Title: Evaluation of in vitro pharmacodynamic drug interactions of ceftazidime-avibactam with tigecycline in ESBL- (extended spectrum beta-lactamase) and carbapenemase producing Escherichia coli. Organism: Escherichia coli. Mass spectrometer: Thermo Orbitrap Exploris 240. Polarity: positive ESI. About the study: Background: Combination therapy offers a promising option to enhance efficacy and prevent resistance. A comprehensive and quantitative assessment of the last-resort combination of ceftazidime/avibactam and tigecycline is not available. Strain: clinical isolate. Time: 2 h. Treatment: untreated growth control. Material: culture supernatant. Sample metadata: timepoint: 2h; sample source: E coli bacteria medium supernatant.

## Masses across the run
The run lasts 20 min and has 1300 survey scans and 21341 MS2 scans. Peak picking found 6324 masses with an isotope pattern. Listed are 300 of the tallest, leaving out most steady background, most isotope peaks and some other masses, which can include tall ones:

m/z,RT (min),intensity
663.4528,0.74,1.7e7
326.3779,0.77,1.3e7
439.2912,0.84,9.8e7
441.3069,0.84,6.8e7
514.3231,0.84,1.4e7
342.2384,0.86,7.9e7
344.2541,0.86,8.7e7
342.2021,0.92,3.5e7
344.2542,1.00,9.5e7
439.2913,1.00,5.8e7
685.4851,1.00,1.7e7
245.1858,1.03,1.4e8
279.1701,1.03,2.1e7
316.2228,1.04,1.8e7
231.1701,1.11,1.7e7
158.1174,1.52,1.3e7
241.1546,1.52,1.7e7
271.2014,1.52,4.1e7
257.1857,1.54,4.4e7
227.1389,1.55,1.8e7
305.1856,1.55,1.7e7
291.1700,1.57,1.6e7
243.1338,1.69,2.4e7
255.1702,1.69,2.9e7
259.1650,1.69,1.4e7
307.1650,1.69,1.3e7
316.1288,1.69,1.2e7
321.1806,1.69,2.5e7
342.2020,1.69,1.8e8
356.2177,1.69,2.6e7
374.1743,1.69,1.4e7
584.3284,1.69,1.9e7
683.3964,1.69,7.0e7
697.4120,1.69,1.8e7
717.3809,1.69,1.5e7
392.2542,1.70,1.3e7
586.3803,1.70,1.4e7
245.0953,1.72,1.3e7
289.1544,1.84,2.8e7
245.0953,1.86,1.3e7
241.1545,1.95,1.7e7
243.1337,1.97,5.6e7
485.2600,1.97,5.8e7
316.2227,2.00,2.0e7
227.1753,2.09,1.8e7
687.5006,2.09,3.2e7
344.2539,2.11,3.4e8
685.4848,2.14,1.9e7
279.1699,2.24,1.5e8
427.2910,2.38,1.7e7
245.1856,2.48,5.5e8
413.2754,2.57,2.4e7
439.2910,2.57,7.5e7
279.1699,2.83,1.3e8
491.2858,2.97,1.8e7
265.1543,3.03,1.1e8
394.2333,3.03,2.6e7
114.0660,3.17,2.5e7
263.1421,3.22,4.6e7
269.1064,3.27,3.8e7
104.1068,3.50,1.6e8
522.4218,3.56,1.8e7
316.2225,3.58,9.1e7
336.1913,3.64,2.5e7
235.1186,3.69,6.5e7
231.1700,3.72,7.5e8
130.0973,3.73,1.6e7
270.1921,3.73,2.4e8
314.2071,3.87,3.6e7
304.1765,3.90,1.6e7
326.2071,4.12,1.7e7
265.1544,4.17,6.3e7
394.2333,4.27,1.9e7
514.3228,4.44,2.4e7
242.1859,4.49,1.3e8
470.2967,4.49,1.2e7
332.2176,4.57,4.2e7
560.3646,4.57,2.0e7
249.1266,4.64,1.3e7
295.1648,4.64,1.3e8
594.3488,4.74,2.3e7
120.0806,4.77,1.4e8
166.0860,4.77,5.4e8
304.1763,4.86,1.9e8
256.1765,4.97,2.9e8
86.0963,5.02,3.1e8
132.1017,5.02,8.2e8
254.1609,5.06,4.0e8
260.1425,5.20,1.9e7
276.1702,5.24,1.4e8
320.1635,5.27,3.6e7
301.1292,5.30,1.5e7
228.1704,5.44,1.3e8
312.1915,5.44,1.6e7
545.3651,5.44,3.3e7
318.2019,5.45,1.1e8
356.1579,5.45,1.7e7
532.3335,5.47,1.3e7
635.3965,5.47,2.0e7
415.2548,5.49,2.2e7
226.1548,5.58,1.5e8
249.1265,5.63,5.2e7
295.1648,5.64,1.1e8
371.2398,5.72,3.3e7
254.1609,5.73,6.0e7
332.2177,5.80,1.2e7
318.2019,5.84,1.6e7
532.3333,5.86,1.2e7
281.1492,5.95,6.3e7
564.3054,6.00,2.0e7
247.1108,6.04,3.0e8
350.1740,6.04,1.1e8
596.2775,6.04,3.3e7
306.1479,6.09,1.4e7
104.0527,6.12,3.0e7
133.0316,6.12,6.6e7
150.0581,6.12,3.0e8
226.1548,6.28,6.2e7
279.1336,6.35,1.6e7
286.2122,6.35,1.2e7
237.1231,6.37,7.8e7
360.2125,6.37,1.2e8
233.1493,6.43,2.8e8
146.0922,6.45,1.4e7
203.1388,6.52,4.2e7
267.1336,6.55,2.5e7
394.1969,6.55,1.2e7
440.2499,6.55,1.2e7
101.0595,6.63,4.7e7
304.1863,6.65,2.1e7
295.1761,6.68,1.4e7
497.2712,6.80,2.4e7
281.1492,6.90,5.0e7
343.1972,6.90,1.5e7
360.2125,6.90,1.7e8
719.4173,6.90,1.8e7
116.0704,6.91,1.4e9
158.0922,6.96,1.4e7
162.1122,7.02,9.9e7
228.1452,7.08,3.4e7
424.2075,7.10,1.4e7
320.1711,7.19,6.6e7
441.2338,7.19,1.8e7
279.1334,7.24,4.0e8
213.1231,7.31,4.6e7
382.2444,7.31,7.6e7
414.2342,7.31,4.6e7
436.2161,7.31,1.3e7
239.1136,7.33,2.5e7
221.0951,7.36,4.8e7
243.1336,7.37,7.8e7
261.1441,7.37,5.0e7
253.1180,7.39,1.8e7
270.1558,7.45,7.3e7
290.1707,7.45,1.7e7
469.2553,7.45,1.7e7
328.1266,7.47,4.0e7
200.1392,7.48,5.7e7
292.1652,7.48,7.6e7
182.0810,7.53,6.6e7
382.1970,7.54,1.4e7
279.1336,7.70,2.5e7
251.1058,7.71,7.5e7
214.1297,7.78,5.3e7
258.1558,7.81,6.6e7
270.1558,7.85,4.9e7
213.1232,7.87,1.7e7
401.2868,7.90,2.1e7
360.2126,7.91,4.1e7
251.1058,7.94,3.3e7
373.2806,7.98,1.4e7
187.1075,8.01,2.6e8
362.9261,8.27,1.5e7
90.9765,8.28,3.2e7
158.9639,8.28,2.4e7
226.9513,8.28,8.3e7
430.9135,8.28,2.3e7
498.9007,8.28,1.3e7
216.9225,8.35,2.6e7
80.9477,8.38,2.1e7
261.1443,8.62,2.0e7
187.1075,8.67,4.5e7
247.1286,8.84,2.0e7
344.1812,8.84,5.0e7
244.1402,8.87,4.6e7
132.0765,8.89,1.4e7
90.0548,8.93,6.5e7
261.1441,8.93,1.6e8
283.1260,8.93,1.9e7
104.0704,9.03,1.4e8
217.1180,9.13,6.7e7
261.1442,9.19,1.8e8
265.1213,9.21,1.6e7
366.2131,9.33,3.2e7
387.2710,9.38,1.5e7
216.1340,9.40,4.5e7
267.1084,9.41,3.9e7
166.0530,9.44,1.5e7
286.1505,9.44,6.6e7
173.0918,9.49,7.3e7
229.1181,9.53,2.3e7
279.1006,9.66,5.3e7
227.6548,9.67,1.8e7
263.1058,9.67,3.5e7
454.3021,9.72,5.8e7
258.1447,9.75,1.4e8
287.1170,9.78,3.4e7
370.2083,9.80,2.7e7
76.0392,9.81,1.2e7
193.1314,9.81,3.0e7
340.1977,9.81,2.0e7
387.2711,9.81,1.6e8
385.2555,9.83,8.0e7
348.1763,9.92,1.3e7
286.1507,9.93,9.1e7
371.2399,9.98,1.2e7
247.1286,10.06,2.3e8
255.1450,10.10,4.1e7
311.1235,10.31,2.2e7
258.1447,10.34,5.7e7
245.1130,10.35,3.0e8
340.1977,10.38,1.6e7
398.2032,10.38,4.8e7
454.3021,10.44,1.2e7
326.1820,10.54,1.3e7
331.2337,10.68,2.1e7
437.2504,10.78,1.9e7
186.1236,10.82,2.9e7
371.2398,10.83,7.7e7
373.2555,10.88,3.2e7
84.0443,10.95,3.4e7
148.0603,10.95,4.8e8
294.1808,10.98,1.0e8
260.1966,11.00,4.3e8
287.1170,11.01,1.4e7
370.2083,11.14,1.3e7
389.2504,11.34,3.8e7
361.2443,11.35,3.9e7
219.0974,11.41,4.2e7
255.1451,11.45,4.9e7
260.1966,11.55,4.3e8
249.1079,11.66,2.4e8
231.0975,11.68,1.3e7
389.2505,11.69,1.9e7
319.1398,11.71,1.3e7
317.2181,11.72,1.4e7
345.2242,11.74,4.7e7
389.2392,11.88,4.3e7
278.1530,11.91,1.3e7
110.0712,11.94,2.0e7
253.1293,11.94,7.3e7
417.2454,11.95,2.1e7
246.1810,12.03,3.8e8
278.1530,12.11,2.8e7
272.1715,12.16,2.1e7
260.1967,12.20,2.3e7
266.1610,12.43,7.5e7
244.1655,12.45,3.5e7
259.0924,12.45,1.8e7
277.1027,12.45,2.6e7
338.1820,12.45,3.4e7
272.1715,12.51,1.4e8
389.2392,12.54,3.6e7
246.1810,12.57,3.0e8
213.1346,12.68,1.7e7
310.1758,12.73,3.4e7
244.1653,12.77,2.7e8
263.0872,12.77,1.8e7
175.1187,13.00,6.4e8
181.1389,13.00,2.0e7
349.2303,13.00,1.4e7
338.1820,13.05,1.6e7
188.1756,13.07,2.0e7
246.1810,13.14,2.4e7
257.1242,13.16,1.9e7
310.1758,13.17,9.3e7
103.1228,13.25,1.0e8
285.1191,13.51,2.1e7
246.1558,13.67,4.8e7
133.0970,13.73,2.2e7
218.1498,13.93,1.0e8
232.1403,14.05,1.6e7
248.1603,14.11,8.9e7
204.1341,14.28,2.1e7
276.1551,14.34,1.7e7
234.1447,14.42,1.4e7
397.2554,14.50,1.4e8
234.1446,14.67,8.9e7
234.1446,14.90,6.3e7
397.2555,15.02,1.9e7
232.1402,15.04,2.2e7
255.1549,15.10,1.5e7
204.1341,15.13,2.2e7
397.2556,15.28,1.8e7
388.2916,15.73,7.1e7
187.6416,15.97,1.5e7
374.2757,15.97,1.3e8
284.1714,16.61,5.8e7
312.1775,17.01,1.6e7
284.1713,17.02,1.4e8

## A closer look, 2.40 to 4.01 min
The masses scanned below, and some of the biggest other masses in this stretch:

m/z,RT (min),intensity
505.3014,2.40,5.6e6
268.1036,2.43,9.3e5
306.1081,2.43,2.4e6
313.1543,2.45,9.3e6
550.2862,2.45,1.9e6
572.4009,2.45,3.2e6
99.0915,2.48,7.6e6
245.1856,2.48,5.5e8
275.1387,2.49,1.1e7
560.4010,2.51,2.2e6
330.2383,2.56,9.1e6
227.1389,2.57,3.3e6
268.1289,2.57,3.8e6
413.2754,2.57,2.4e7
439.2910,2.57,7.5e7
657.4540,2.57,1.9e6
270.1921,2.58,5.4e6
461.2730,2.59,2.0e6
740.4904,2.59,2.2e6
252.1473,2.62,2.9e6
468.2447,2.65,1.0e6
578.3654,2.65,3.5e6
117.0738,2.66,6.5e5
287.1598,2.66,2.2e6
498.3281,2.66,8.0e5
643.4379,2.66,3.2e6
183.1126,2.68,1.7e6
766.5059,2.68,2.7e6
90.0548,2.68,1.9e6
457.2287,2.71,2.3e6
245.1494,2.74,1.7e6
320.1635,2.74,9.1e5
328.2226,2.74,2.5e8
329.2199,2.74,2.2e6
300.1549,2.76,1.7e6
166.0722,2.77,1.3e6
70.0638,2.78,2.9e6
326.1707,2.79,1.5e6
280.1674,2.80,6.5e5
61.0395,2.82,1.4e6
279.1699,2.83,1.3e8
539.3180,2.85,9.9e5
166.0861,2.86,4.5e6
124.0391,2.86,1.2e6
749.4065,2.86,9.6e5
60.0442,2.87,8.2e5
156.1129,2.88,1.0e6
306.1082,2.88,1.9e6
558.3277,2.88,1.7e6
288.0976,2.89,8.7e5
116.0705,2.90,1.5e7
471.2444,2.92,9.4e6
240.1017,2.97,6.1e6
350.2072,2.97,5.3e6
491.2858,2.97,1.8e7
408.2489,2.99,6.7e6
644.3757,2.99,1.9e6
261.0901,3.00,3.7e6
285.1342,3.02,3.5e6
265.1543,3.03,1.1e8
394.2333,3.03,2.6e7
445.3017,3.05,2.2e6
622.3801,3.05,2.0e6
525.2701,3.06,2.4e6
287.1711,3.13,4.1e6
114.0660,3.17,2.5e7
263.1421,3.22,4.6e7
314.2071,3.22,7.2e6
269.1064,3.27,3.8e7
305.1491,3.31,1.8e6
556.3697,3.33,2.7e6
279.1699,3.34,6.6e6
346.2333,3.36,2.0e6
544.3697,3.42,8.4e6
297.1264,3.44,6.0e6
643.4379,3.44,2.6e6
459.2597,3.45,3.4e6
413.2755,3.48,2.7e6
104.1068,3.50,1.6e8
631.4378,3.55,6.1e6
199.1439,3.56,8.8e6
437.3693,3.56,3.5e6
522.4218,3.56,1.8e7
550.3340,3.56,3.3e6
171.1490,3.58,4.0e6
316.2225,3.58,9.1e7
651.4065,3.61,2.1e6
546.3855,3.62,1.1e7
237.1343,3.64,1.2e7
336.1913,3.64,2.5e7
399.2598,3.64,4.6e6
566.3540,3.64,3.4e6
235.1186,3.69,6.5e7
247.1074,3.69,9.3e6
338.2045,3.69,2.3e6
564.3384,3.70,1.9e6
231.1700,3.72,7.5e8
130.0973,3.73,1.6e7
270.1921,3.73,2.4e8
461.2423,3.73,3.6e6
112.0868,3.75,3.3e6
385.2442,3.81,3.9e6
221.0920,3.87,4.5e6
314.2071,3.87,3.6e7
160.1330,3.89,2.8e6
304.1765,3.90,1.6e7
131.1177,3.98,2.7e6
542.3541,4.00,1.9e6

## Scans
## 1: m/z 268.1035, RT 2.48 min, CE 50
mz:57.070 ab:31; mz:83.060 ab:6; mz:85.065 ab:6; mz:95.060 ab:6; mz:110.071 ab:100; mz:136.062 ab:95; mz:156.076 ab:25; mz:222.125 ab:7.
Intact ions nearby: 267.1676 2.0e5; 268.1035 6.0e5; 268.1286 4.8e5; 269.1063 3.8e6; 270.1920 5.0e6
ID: Mass differences fit C5H8O4 to 136.062. Low-mass fragments fit 156.076 C6H10N3O2+, 136.062 C5H6N5+, 110.071 C5H8N3+, 95.060 C5H7N2+, 83.060 C4H7N2+, 57.070 C4H9+. Commonly read as 136.062 (protonated adenine), 110.071 (histidine immonium), though other structures fit. No formula scored well. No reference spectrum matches.

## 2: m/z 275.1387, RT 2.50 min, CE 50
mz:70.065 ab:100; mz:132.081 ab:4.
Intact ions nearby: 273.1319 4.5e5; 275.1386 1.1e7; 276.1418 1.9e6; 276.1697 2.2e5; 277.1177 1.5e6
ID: C15H19N2O3+; most likely C15H18N2O3 as [M+H]+. No structure assigned.
Candidates for C15H18N2O3 [M+H]+, with the chance of each: O=C(O)C1Cc2ccccc2CN1C(=O)C1CCCN1 (15%) | other (85%)
Peak formulas, by exact mass: 70.065 C4H8N+ | 132.081 C9H10N+

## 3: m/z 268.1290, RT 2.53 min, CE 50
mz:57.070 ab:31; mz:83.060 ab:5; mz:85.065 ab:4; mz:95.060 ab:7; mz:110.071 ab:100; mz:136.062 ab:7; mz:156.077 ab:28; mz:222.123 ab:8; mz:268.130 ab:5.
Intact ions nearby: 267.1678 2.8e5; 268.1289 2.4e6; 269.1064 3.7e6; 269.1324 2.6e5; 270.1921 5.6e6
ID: C12H18N3O4+; most likely C12H17N3O4 as [M+H]+. No structure assigned. Class: Carboxylic acids and derivatives.
Peak formulas, by exact mass: 57.070 C4H9+ | 83.060 C4H7N2+ | 85.065 C5H9O+ | 95.060 C5H7N2+ | 110.071 C5H8N3+ | 156.077 C6H10N3O2+ | 222.123 C11H16N3O2+ (loss of CH2O2) | 268.130 C12H18N3O4+ precursor

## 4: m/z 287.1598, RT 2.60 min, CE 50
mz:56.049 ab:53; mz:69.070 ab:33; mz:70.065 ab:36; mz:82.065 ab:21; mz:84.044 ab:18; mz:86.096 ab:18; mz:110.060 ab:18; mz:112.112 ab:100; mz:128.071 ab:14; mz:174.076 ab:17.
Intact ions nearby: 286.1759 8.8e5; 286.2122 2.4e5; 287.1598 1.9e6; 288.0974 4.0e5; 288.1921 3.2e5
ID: Ion formula C13H23N2O5+; adduct and structure open. Class: Carboxylic acids and derivatives.
Peak formulas, by exact mass: 56.049 C3H6N+ | 69.070 C5H9+ | 70.065 C4H8N+ | 82.065 C5H8N+ | 84.044 C4H6NO+ | 86.096 C5H12N+ | 110.060 C6H8NO+ | 112.112 C7H14N+ | 128.071 C6H10NO2+ | 174.076 C7H12NO4+

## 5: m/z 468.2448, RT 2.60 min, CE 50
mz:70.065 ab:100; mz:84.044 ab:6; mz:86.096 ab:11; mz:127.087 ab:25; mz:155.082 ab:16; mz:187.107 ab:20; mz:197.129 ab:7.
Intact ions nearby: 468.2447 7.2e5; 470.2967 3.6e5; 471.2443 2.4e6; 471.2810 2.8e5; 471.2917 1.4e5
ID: C21H34N5O7+; most likely C21H33N5O7 as [M+H]+. No structure assigned.
Peak formulas, by exact mass: 70.065 C4H8N+ | 84.044 C4H6NO+ | 86.096 C5H12N+ | 127.087 C6H11N2O+ | 155.082 C7H11N2O2+ | 187.107 C8H15N2O3+ | 197.129 C10H17N2O2+

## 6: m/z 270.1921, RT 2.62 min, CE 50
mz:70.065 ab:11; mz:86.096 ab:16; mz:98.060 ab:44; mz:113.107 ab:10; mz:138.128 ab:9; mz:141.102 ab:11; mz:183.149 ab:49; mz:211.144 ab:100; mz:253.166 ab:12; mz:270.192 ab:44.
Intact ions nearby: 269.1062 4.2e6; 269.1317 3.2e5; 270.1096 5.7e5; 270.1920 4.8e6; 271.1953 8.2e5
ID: C12H24N5O2+; most likely C12H23N5O2 as [M+H]+. No structure assigned. Class: Carboxylic acids and derivatives.
Candidates for C12H23N5O2 [M+H]+, with the chance of each: cyclo(L-Leu-Arg), CC(C)CC1NC(=O)C(CCCNC(=N)N)NC1=O (44%) | CCC(C)C1NC(=O)C(CCCNC(=N)N)NC1=O (in silico) (7%) | other (49%)
Peak formulas, by exact mass: 70.065 C4H8N+ | 86.096 C5H12N+ | 98.060 C5H8NO+ | 113.107 C6H13N2+ | 138.128 C9H16N+ | 141.102 C7H13N2O+ | 183.149 C10H19N2O+ (loss of C2H5N3O) | 211.144 C11H19N2O2+ (loss of CH5N3) | 253.166 C12H21N4O2+ (loss of NH3) | 270.192 C12H24N5O2+ precursor

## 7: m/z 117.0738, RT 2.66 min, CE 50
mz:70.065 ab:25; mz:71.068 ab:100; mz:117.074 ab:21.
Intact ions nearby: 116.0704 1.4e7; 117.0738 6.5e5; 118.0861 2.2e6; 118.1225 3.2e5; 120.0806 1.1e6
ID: Ion formula C5H10NO2+; adduct and structure open. The selected precursor is its M+1 isotope peak.

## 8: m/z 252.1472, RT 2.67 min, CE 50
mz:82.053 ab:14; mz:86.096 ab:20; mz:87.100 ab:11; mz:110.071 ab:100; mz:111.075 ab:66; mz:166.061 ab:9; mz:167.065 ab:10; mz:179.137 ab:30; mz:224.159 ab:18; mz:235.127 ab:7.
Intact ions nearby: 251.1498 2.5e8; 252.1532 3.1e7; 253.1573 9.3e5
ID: Low-mass fragments fit 110.071 C5H8N3+, 86.096 C5H12N+. Commonly read as 110.071 (histidine immonium), 86.096 (leucine or isoleucine immonium), though other structures fit. No formula scored well. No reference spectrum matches. The spectrum may be mixed.

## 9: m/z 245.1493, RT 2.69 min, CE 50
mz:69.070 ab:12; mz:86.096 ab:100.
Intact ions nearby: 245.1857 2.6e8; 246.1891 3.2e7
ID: C11H21N2O4+; most likely C11H20N2O4 as [M+H]+. No structure assigned.
Peak formulas, by exact mass: 69.070 C5H9+ | 86.096 C5H12N+

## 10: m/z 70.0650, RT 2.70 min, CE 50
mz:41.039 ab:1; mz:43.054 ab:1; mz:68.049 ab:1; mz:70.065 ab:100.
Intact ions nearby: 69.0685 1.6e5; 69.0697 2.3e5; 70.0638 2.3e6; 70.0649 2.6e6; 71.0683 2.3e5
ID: Ion formula C4H8N+; adduct and structure open.
Peak formulas, by exact mass: 41.039 C3H5+ (loss of CH3N) | 43.054 C3H7+ (loss of HCN) | 70.065 C4H8N+ precursor

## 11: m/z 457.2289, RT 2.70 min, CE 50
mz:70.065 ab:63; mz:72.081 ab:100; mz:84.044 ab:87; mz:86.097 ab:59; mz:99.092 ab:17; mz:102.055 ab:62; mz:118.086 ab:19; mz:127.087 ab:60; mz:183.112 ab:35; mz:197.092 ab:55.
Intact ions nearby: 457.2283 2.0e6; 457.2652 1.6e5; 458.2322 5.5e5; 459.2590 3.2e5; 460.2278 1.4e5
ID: Formula candidates: C20H33N4O8+ 0.58. Top candidate: [M+H]+ of C20H32N4O8. Assuming C20H33N4O8+: assigned ions: 197.092 C9H13N2O3+, 183.112 C9H15N2O2+, 127.087 C6H11N2O+, 118.086 C5H12NO2+, 102.055 C4H8NO2+, 99.092 C5H11N2+, 86.097 C5H12N+, 84.044 C4H6NO+, 72.081 C4H10N+, 70.065 C4H8N+. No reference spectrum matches.

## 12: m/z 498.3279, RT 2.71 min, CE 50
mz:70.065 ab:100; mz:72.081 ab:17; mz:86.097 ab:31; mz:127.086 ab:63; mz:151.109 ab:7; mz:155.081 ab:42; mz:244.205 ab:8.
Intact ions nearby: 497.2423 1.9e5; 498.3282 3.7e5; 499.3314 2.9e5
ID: Low-mass fragments fit 155.081 C7H11N2O2+, 127.086 C6H11N2O+, 86.097 C5H12N+, 72.081 C4H10N+, 70.065 C4H8N+. Commonly read as 86.097 (leucine or isoleucine immonium), 70.065 (proline immonium), though other structures fit. No formula scored well. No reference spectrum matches.

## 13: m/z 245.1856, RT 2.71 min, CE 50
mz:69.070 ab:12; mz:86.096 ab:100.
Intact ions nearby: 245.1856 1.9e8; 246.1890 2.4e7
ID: C12H25N2O3+; most likely C12H24N2O3 as [M+H]+. No structure assigned.
Candidates for C12H24N2O3 [M+H]+, with the chance of each: Isoleucylisoleucine, CCC(C)C(N)C(=O)NC(C(=O)O)C(C)CC (6%) | Leucylleucine, CC(C)CC(N)C(=O)NC(CC(C)C)C(=O)O (5%) | H-Leu-Ile-OH, CCC(C)C(NC(=O)C(N)CC(C)C)C(=O)O (5%) | H-Ile-Leu-OH, CCC(C)C(N)C(=O)NC(CC(C)C)C(=O)O (4%) | other (80%)
Peak formulas, by exact mass: 69.070 C5H9+ | 86.096 C5H12N+

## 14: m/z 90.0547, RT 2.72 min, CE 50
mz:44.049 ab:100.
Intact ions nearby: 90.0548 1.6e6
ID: C3H8NO2+; most likely C3H7NO2 as [M+H]+. No structure assigned. A better scan would help confirm this.
Candidates for C3H7NO2 [M+H]+, with the chance of each: Alanine, CC(N)C(=O)O (22%) | other (78%)
Peak formulas, by exact mass: 44.049 C2H6N+ (loss of CH2O2)

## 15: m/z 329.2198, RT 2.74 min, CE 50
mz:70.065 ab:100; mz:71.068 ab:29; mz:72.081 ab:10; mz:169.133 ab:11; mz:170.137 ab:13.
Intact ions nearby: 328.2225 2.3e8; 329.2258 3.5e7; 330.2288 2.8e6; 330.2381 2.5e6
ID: Low-mass fragments fit 169.133 C9H17N2O+, 72.081 C4H10N+, 70.065 C4H8N+. Commonly read as 70.065 (proline immonium), though other structures fit. No formula scored well. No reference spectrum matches. The spectrum may be mixed.

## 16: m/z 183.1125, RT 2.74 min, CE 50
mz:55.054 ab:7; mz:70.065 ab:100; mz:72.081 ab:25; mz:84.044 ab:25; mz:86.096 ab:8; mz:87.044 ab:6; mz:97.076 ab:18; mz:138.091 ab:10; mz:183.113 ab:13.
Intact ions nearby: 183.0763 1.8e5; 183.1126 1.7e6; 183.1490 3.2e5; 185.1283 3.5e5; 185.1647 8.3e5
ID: Ion formula C9H15N2O2+; adduct and structure open.
Peak formulas, by exact mass: 55.054 C4H7+ | 70.065 C4H8N+ | 72.081 C4H10N+ | 84.044 C4H6NO+ (loss of C5H9NO) | 86.096 C5H12N+ (loss of C4H3NO2) | 87.044 C4H7O2+ (loss of C5H8N2) | 97.076 C5H9N2+ (loss of C4H6O2) | 138.091 C8H12NO+ (loss of CH3NO) | 183.113 C9H15N2O2+ precursor

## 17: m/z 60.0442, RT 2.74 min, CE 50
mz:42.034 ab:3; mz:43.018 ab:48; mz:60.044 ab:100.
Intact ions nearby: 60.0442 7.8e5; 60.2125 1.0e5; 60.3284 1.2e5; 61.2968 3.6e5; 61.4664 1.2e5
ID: Ion formula C2H6NO+; adduct and structure open. May be an in-source fragment.
Peak formulas, by exact mass: 42.034 C2H4N+ (loss of H2O) | 43.018 C2H3O+ (loss of NH3) | 60.044 C2H6NO+ precursor

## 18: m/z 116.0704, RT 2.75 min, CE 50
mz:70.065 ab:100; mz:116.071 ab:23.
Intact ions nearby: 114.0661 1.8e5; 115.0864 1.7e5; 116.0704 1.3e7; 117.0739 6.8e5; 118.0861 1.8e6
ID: C5H10NO2+; most likely C5H9NO2 as [M+H]+. No structure assigned. Class: Carboxylic acids and derivatives. A better scan would help confirm this.
Candidates for C5H9NO2 [M+H]+, with the chance of each: Proline, O=C(O)C1CCCN1 (33%) | other (67%)
Peak formulas, by exact mass: 70.065 C4H8N+ (loss of CH2O2) | 116.071 C5H10NO2+ precursor

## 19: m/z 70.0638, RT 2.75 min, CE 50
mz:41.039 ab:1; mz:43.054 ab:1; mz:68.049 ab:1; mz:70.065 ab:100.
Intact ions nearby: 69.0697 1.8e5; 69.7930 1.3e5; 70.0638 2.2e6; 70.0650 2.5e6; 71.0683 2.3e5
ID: Ion formula probably C4H8N+. The spectrum may be mixed.
Peak formulas, by exact mass: 41.039 C3H5+ (loss of CH3N) | 43.054 C3H7+ (loss of HCN) | 70.065 C4H8N+ precursor

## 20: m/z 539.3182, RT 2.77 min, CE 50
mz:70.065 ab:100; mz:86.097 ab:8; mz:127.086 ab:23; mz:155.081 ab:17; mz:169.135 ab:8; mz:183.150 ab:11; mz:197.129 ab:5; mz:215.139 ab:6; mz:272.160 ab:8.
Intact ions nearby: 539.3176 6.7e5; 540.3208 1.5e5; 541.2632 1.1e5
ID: Tentatively CCC(C)C(NC(=O)C1CCCN1C(=O)CN)C(=O)NCC(=O)N1CCCC1C(=O)NC(C(=O)O)C(C)C or a related isomer (C25H42N6O7, [M+H]+).
Candidates for C25H42N6O7 [M+H]+, with the chance of each: CCC(C)C(NC(=O)C1CCCN1C(=O)CN)C(=O)NCC(=O)N1CCCC1C(=O)NC(C(=O)O)C(C)C (18%) | CC(C)CC(NC(=O)C1CCCN1C(=O)CN)C(=O)NCC(=O)N1CCCC1C(=O)NC(C(=O)O)C(C)C (in silico) (5%) | other (77%)
Peak formulas, by exact mass: 70.065 C4H8N+ | 86.097 C5H12N+ | 127.086 C6H11N2O+ | 155.081 C7H11N2O2+ | 183.150 C10H19N2O+ | 197.129 C10H17N2O2+ | 215.139 C10H19N2O3+ | 272.160 C12H22N3O4+

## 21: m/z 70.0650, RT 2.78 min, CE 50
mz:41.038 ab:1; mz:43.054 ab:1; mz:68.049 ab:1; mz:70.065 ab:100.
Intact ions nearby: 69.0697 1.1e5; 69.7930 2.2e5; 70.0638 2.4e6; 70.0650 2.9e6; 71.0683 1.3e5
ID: Ion formula C4H8N+; adduct and structure open. May be an in-source fragment.
Peak formulas, by exact mass: 41.038 C3H5+ (loss of CH3N) | 43.054 C3H7+ (loss of HCN) | 70.065 C4H8N+ precursor

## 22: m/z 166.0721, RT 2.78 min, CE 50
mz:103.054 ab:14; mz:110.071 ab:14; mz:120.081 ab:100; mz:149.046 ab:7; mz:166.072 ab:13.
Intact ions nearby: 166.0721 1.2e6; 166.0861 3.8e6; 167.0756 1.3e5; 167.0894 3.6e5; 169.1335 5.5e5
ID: Ion formula probably C6H8N5O+. Much of the strong signal is not assigned to this ion. The spectrum may be mixed.

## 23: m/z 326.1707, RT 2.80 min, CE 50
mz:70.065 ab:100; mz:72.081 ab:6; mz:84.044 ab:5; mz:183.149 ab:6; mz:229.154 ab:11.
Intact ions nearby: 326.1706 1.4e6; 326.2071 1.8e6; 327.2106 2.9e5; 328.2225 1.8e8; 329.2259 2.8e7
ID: C15H24N3O5+; most likely C15H23N3O5 as [M+H]+. No structure assigned. The spectrum may be mixed.
Candidates for C15H23N3O5 [M+H]+, with the chance of each: CC(C)C(NC(=O)C1CCCN1C(=O)C1CCC(=O)N1)C(=O)O (in silico) (10%) | other (90%)
Peak formulas, by exact mass: 70.065 C4H8N+ | 72.081 C4H10N+ | 84.044 C4H6NO+ | 183.149 C10H19N2O+ | 229.154 C11H21N2O3+ (loss of C4H3NO2)

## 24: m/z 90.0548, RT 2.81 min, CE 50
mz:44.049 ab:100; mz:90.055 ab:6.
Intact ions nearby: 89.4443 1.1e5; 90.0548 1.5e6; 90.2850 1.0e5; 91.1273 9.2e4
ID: C3H8NO2+; most likely C3H7NO2 as [M+H]+. No structure assigned. A better scan would help confirm this.
Candidates for C3H7NO2 [M+H]+, with the chance of each: Alanine, CC(N)C(=O)O (31%) | Sarcosine, CNCC(=O)O (3%) | beta-Alanine, NCCC(=O)O (3%) | other (63%)
Peak formulas, by exact mass: 44.049 C2H6N+ (loss of CH2O2) | 90.055 C3H8NO2+ precursor

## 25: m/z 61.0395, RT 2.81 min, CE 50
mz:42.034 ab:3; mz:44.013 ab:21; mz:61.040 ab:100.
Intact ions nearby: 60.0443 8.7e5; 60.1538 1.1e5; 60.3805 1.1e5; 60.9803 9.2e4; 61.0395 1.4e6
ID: Likely Urea, NC(N)=O (CH4N2O, [M+H]+).
Candidates for CH4N2O [M+H]+, with the chance of each: Urea, NC(N)=O (79%) | other (21%)
Peak formulas, by exact mass: 44.013 CH2NO+ (loss of NH3) | 61.040 CH5N2O+ precursor

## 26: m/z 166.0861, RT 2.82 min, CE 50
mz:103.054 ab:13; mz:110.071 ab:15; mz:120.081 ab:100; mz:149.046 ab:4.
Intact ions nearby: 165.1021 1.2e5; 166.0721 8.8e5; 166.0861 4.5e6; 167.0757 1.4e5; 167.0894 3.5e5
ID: Ion formula C9H12NO2+; adduct and structure open. Class: Carboxylic acids and derivatives. May be an in-source fragment.
Peak formulas, by exact mass: 103.054 C8H7+ (loss of CH5NO2) | 120.081 C8H10N+ (loss of CH2O2)

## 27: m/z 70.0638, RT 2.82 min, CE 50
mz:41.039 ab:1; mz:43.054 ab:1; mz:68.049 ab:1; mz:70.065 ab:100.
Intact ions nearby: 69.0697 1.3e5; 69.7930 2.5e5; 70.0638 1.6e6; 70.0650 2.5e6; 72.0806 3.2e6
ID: Ion formula probably C4H8N+.
Peak formulas, by exact mass: 41.039 C3H5+ (loss of CH3N) | 43.054 C3H7+ (loss of HCN) | 70.065 C4H8N+ precursor

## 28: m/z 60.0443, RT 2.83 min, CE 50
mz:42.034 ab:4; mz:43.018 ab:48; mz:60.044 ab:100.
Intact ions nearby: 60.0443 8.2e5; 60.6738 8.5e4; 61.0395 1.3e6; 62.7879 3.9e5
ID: Ion formula C2H6NO+; adduct and structure open.
Peak formulas, by exact mass: 42.034 C2H4N+ (loss of H2O) | 43.018 C2H3O+ (loss of NH3) | 60.044 C2H6NO+ precursor

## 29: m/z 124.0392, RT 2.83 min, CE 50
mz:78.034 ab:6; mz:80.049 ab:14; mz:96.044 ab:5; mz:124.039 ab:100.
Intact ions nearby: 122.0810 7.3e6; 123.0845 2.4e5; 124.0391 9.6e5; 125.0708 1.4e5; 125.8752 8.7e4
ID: Likely nicotinic acid, O=C(O)c1cccnc1 (C6H5NO2, [M+H]+).
Candidates for C6H5NO2 [M+H]+, with the chance of each: nicotinic acid, O=C(O)c1cccnc1 (88%) | other (12%)
Peak formulas, by exact mass: 78.034 C5H4N+ (loss of CH2O2) | 80.049 C5H6N+ (loss of CO2) | 96.044 C5H6NO+ (loss of CO) | 124.039 C6H6NO2+ precursor

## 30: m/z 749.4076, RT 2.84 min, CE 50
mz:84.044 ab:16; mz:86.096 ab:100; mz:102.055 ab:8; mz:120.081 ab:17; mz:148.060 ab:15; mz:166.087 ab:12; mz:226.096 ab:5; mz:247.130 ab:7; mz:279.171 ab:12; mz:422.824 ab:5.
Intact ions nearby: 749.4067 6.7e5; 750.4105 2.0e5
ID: C36H57N6O11+; most likely C36H56N6O11 as [M+H]+. No structure assigned.
Peak formulas, by exact mass: 84.044 C4H6NO+ | 86.096 C5H12N+ | 102.055 C4H8NO2+ | 120.081 C8H10N+ | 148.060 C5H10NO4+ | 247.130 C11H15N6O+ | 279.171 C15H23N2O3+

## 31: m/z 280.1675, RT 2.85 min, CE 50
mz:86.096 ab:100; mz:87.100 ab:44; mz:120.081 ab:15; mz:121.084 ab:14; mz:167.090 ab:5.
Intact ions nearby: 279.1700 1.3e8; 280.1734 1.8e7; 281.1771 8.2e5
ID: Low-mass fragments fit 120.081 C8H10N+, 86.096 C5H12N+. Commonly read as 120.081 (phenylalanine immonium), 86.096 (leucine or isoleucine immonium), though other structures fit. No formula scored well. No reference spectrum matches. The spectrum may be mixed.

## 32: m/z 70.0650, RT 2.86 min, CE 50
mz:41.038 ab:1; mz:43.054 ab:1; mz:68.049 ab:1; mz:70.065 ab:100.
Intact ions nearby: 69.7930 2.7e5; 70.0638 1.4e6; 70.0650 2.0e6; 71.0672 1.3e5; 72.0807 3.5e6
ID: Ion formula C4H8N+; adduct and structure open. May be an in-source fragment.
Peak formulas, by exact mass: 41.038 C3H5+ (loss of CH3N) | 43.054 C3H7+ (loss of HCN) | 70.065 C4H8N+ precursor

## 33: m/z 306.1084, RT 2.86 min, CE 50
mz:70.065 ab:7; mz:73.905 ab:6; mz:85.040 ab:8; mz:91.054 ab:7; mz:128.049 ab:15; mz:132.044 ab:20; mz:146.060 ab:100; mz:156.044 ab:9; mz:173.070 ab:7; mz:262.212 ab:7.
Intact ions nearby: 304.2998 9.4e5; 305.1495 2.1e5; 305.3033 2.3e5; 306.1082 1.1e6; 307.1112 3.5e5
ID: C14H16N3O5+; most likely C14H15N3O5 as [M+H]+. No structure assigned.
Candidates for C14H15N3O5 [M+H]+, with the chance of each: NC(=O)CC(NC(=O)CC1C(=O)Nc2ccccc21)C(=O)O (in silico) (8%) | O=C(O)CNC(=O)CNC(=O)CC1C(=O)Nc2ccccc21 (in silico) (7%) | other (85%)
Peak formulas, by exact mass: 70.065 C4H8N+ | 85.040 C3H5N2O+ | 91.054 C7H7+ | 128.049 C9H6N+ | 132.044 C8H6NO+ | 146.060 C9H8NO+ | 156.044 C10H6NO+ | 173.070 C10H9N2O+

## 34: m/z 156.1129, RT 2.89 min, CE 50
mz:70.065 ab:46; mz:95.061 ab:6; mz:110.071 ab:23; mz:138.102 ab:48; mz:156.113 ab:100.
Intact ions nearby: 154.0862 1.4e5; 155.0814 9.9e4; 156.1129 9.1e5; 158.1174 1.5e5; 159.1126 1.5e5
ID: C7H14N3O+; most likely C7H13N3O as [M+H]+. No structure assigned.
Peak formulas, by exact mass: 70.065 C4H8N+ (loss of C3H6N2O) | 95.061 C5H7N2+ (loss of C2H7NO) | 110.071 C5H8N3+ (loss of C2H6O) | 138.102 C7H12N3+ (loss of H2O) | 156.113 C7H14N3O+ precursor

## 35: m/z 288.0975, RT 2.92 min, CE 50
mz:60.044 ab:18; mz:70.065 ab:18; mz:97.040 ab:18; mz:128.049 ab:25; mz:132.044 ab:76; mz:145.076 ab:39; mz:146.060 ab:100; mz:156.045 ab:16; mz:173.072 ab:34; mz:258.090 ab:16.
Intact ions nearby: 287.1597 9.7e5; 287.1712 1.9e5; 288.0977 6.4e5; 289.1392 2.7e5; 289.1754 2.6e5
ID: C14H14N3O4+; most likely C14H13N3O4 as [M+H]+. No structure assigned.
Peak formulas, by exact mass: 60.044 C2H6NO+ | 70.065 C4H8N+ | 97.040 C4H5N2O+ | 128.049 C9H6N+ | 132.044 C8H6NO+ | 145.076 C9H9N2+ | 146.060 C9H8NO+ | 156.045 C10H6NO+ | 173.072 C10H9N2O+

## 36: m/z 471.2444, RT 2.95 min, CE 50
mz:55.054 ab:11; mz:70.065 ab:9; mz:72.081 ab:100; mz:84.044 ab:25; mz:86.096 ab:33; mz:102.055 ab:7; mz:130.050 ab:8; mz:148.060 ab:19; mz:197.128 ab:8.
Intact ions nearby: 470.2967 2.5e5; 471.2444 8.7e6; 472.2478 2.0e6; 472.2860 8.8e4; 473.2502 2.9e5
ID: Ion formula C21H35N4O8+; adduct and structure open.
Peak formulas, by exact mass: 55.054 C4H7+ | 70.065 C4H8N+ | 72.081 C4H10N+ | 84.044 C4H6NO+ | 86.096 C5H12N+ | 102.055 C4H8NO2+ | 130.050 C5H8NO3+ | 148.060 C5H10NO4+ | 197.128 C10H17N2O2+

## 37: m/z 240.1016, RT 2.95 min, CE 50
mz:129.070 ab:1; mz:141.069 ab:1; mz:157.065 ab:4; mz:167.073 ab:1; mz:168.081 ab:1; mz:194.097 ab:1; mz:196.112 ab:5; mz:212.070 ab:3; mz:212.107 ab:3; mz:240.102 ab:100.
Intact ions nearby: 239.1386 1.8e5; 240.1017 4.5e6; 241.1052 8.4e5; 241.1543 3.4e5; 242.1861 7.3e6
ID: Ion formula C15H14NO2+; adduct and structure open.
Peak formulas, by exact mass: 129.070 C10H9+ | 141.069 C11H9+ (loss of C4H5NO2) | 157.065 C11H9O+ (loss of C4H5NO) | 167.073 C12H9N+• | 168.081 C12H10N+ (loss of C3H4O2) | 194.097 C14H12N+ (loss of CH2O2) | 196.112 C14H14N+ (loss of CO2) | 212.070 C13H10NO2+ (loss of C2H4) | 212.107 C14H14NO+ (loss of CO) | 240.102 C15H14NO2+ precursor

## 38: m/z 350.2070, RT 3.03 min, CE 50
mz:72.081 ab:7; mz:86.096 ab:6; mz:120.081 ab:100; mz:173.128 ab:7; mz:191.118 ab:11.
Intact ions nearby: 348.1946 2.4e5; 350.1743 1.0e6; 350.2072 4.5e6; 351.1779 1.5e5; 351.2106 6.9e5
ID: C18H28N3O4+; most likely C18H27N3O4 as [M+H]+. No structure assigned.
Candidates for C18H27N3O4 [M+H]+, with the chance of each: Ala-Phe-Leu, CC(C)CC(NC(=O)C(Cc1ccccc1)NC(=O)C(C)N)C(=O)O (11%) | Ala-Phe-Ile, CCC(C)C(NC(=O)C(Cc1ccccc1)NC(=O)C(C)N)C(=O)O (6%) | other (83%)
Peak formulas, by exact mass: 72.081 C4H10N+ | 86.096 C5H12N+ | 120.081 C8H10N+ | 173.128 C8H17N2O2+ | 191.118 C11H15N2O+

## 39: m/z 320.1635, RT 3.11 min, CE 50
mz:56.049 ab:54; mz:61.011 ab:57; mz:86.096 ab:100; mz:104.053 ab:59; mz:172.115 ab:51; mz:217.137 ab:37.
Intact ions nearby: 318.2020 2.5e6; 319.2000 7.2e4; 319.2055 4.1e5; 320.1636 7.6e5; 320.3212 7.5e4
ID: C13H26N3O4S+; most likely C13H25N3O4S as [M+H]+. No structure assigned.
Candidates for C13H25N3O4S [M+H]+, with the chance of each: Met-Ile-Gly, CCC(C)C(NC(=O)C(N)CCSC)C(=O)NCC(=O)O (35%) | Met-Leu-Gly, CSCCC(N)C(=O)NC(CC(C)C)C(=O)NCC(=O)O (8%) | other (57%)
Peak formulas, by exact mass: 56.049 C3H6N+ | 61.011 C2H5S+ | 86.096 C5H12N+ | 104.053 C4H10NS+ | 172.115 C9H18NS+ | 217.137 C10H21N2OS+

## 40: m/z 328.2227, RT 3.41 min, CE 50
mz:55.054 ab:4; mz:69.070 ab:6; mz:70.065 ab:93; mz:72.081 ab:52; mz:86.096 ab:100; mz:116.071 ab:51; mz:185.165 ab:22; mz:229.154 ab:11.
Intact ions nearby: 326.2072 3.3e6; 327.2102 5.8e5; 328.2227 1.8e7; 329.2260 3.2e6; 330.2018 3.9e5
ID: C16H30N3O4+; most likely C16H29N3O4 as [M+H]+. No structure assigned.
Candidates for C16H29N3O4 [M+H]+, with the chance of each: Ile-Val-Pro, CCC(C)C(N)C(=O)NC(C(=O)N1CCCC1C(=O)O)C(C)C (14%) | Leu-Val-Pro, CC(C)CC(N)C(=O)NC(C(=O)N1CCCC1C(=O)O)C(C)C (6%) | Val-Ile-Pro, CCC(C)C(NC(=O)C(N)C(C)C)C(=O)N1CCCC1C(=O)O (6%) | other (74%)
Peak formulas, by exact mass: 55.054 C4H7+ | 69.070 C5H9+ | 70.065 C4H8N+ | 72.081 C4H10N+ | 86.096 C5H12N+ | 116.071 C5H10NO2+ | 185.165 C10H21N2O+ | 229.154 C11H21N2O3+ (loss of C5H9NO)

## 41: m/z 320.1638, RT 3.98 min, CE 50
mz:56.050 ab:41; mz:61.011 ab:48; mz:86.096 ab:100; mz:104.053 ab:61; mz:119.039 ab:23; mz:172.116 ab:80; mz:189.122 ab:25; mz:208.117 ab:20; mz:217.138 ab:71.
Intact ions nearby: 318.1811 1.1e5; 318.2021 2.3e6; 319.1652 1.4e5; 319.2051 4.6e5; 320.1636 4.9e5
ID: C13H26N3O4S+; most likely C13H25N3O4S as [M+H]+. No structure assigned.
Candidates for C13H25N3O4S [M+H]+, with the chance of each: Met-Ile-Gly, CCC(C)C(NC(=O)C(N)CCSC)C(=O)NCC(=O)O (35%) | Met-Leu-Gly, CSCCC(N)C(=O)NC(CC(C)C)C(=O)NCC(=O)O (8%) | other (57%)
Peak formulas, by exact mass: 56.050 C3H6N+ | 61.011 C2H5S+ | 86.096 C5H12N+ | 104.053 C4H10NS+ | 172.116 C9H18NS+ | 189.122 C8H17N2O3+

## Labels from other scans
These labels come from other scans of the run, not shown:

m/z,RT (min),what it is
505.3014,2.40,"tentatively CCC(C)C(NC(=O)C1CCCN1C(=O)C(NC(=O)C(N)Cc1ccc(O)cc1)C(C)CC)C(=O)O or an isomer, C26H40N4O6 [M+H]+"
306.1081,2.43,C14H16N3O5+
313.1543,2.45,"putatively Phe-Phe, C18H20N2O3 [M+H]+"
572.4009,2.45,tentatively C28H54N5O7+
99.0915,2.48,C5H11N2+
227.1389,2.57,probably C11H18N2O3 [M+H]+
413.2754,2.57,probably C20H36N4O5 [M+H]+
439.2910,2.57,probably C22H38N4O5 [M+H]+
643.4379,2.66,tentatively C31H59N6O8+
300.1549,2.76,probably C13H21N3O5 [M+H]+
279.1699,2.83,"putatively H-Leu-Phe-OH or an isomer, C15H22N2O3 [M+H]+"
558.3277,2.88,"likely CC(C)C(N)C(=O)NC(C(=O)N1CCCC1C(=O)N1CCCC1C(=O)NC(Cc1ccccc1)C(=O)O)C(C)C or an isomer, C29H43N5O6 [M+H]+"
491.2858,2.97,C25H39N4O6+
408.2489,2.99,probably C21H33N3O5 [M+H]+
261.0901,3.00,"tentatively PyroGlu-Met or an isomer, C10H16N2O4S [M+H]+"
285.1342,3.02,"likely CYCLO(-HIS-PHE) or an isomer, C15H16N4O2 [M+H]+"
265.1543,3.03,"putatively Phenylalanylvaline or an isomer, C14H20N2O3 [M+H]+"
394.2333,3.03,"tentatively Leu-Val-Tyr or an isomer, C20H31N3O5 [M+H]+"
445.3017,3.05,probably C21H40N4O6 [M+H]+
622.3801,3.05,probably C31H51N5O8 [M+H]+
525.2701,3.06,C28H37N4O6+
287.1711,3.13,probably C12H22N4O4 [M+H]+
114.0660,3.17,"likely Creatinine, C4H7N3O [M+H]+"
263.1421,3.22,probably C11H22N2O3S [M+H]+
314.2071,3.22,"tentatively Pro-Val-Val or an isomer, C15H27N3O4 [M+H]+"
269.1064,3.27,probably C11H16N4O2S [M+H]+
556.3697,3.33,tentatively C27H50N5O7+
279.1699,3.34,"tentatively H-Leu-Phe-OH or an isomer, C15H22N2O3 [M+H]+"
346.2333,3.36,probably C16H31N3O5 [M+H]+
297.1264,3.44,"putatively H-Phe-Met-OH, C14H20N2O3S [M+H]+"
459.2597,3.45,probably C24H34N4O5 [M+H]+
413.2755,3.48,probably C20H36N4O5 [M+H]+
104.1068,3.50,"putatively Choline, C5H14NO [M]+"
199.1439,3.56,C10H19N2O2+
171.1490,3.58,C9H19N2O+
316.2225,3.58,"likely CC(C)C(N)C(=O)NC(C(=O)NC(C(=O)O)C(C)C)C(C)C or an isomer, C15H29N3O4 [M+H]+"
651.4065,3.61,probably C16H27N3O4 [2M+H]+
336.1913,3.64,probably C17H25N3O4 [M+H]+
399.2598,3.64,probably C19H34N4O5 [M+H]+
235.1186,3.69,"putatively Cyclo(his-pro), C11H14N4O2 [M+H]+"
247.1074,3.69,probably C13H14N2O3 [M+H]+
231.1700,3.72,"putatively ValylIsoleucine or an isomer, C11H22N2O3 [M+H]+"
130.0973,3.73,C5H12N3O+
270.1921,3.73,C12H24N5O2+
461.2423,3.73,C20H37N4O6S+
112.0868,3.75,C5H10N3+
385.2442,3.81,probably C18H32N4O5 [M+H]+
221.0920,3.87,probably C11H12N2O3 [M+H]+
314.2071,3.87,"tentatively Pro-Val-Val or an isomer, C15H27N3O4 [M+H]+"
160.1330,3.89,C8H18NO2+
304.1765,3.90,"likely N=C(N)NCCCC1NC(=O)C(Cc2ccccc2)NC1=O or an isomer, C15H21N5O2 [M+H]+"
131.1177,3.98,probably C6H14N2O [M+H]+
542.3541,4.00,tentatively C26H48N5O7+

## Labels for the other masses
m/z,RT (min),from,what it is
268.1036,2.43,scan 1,unlabelled
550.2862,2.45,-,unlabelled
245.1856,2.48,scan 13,probably C12H24N2O3 [M+H]+
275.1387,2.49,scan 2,probably C15H18N2O3 [M+H]+
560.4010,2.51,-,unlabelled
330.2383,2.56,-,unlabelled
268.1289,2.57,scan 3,probably C12H17N3O4 [M+H]+
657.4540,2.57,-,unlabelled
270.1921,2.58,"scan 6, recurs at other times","probably C12H23N5O2 [M+H]+ (perhaps background, or a peak's tail)"
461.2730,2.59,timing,probably [M+Na]+ of the molecule that gives 439.2910 (C22H38N4O5)
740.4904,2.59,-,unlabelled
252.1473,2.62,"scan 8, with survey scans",probably an isotope peak of 251.1499
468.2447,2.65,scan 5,probably C21H33N5O7 [M+H]+
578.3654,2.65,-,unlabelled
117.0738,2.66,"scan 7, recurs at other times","perhaps an isotope peak of C5H10NO2+ (perhaps background, or a peak's tail)"
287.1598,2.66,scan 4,C13H23N2O5+
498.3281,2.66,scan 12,unlabelled
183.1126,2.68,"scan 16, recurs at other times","C9H15N2O2+ (perhaps background, or a peak's tail)"
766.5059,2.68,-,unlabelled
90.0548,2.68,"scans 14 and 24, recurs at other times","probably C3H7NO2 [M+H]+ (perhaps background, or a peak's tail)"
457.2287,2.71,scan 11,unlabelled
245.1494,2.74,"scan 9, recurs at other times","probably C11H20N2O4 [M+H]+ (perhaps background, or a peak's tail)"
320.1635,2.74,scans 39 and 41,probably C13H25N3O4S [M+H]+
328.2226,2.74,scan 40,probably C16H29N3O4 [M+H]+
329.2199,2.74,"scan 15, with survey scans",probably an isotope peak of 328.2226
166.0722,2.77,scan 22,tentatively C6H8N5O+ (the spectrum may be mixed)
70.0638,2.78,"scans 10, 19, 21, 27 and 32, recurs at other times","C4H8N+ (perhaps background, or a peak's tail)"
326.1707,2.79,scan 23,probably C15H23N3O5 [M+H]+ (the spectrum may be mixed)
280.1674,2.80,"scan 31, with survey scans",probably an isotope peak of 279.1699
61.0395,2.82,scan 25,"likely Urea, CH4N2O [M+H]+"
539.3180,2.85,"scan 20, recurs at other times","tentatively CCC(C)C(NC(=O)C1CCCN1C(=O)CN)C(=O)NCC(=O)N1CCCC1C(=O)NC(C(=O)O)C(C)C or an isomer, C25H42N6O7 [M+H]+ (perhaps background, or a peak's tail)"
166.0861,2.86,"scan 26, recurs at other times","C9H12NO2+ (perhaps background, or a peak's tail)"
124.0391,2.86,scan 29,"likely nicotinic acid, C6H5NO2 [M+H]+"
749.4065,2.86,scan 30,probably C36H56N6O11 [M+H]+
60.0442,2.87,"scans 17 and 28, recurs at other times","C2H6NO+ (perhaps background, or a peak's tail)"
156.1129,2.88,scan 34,probably C7H13N3O [M+H]+
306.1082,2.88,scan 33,probably C14H15N3O5 [M+H]+
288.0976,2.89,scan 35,probably C14H13N3O4 [M+H]+
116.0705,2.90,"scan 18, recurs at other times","probably C5H9NO2 [M+H]+ (perhaps background, or a peak's tail)"
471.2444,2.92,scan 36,C21H35N4O8+
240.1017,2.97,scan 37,C15H14NO2+
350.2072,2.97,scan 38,probably C18H27N3O4 [M+H]+
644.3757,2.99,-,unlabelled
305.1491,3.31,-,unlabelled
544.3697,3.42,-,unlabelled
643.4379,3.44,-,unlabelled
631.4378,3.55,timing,probably [2M+H]+ of the molecule that gives 316.2225 (likely CC(C)C(N)C(=O)NC(C(=O)NC(C(=O)O)C(C)C)C(C)C or an isomer)
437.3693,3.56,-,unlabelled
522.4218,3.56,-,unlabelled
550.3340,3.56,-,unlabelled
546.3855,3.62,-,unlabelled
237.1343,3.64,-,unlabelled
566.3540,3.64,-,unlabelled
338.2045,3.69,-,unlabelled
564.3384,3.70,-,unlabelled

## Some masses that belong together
- At 2.57 min, 2 masses probably come from one molecule, C22H38N4O5: 439.2910 [M+H]+ and 461.2730 [M+Na]+.
- At 3.58 min, 2 masses probably come from one molecule, likely CC(C)C(N)C(=O)NC(C(=O)NC(C(=O)O)C(C)C)C(C)C or an isomer (C15H29N3O4): 316.2225 [M+H]+ and 631.4378 [2M+H]+.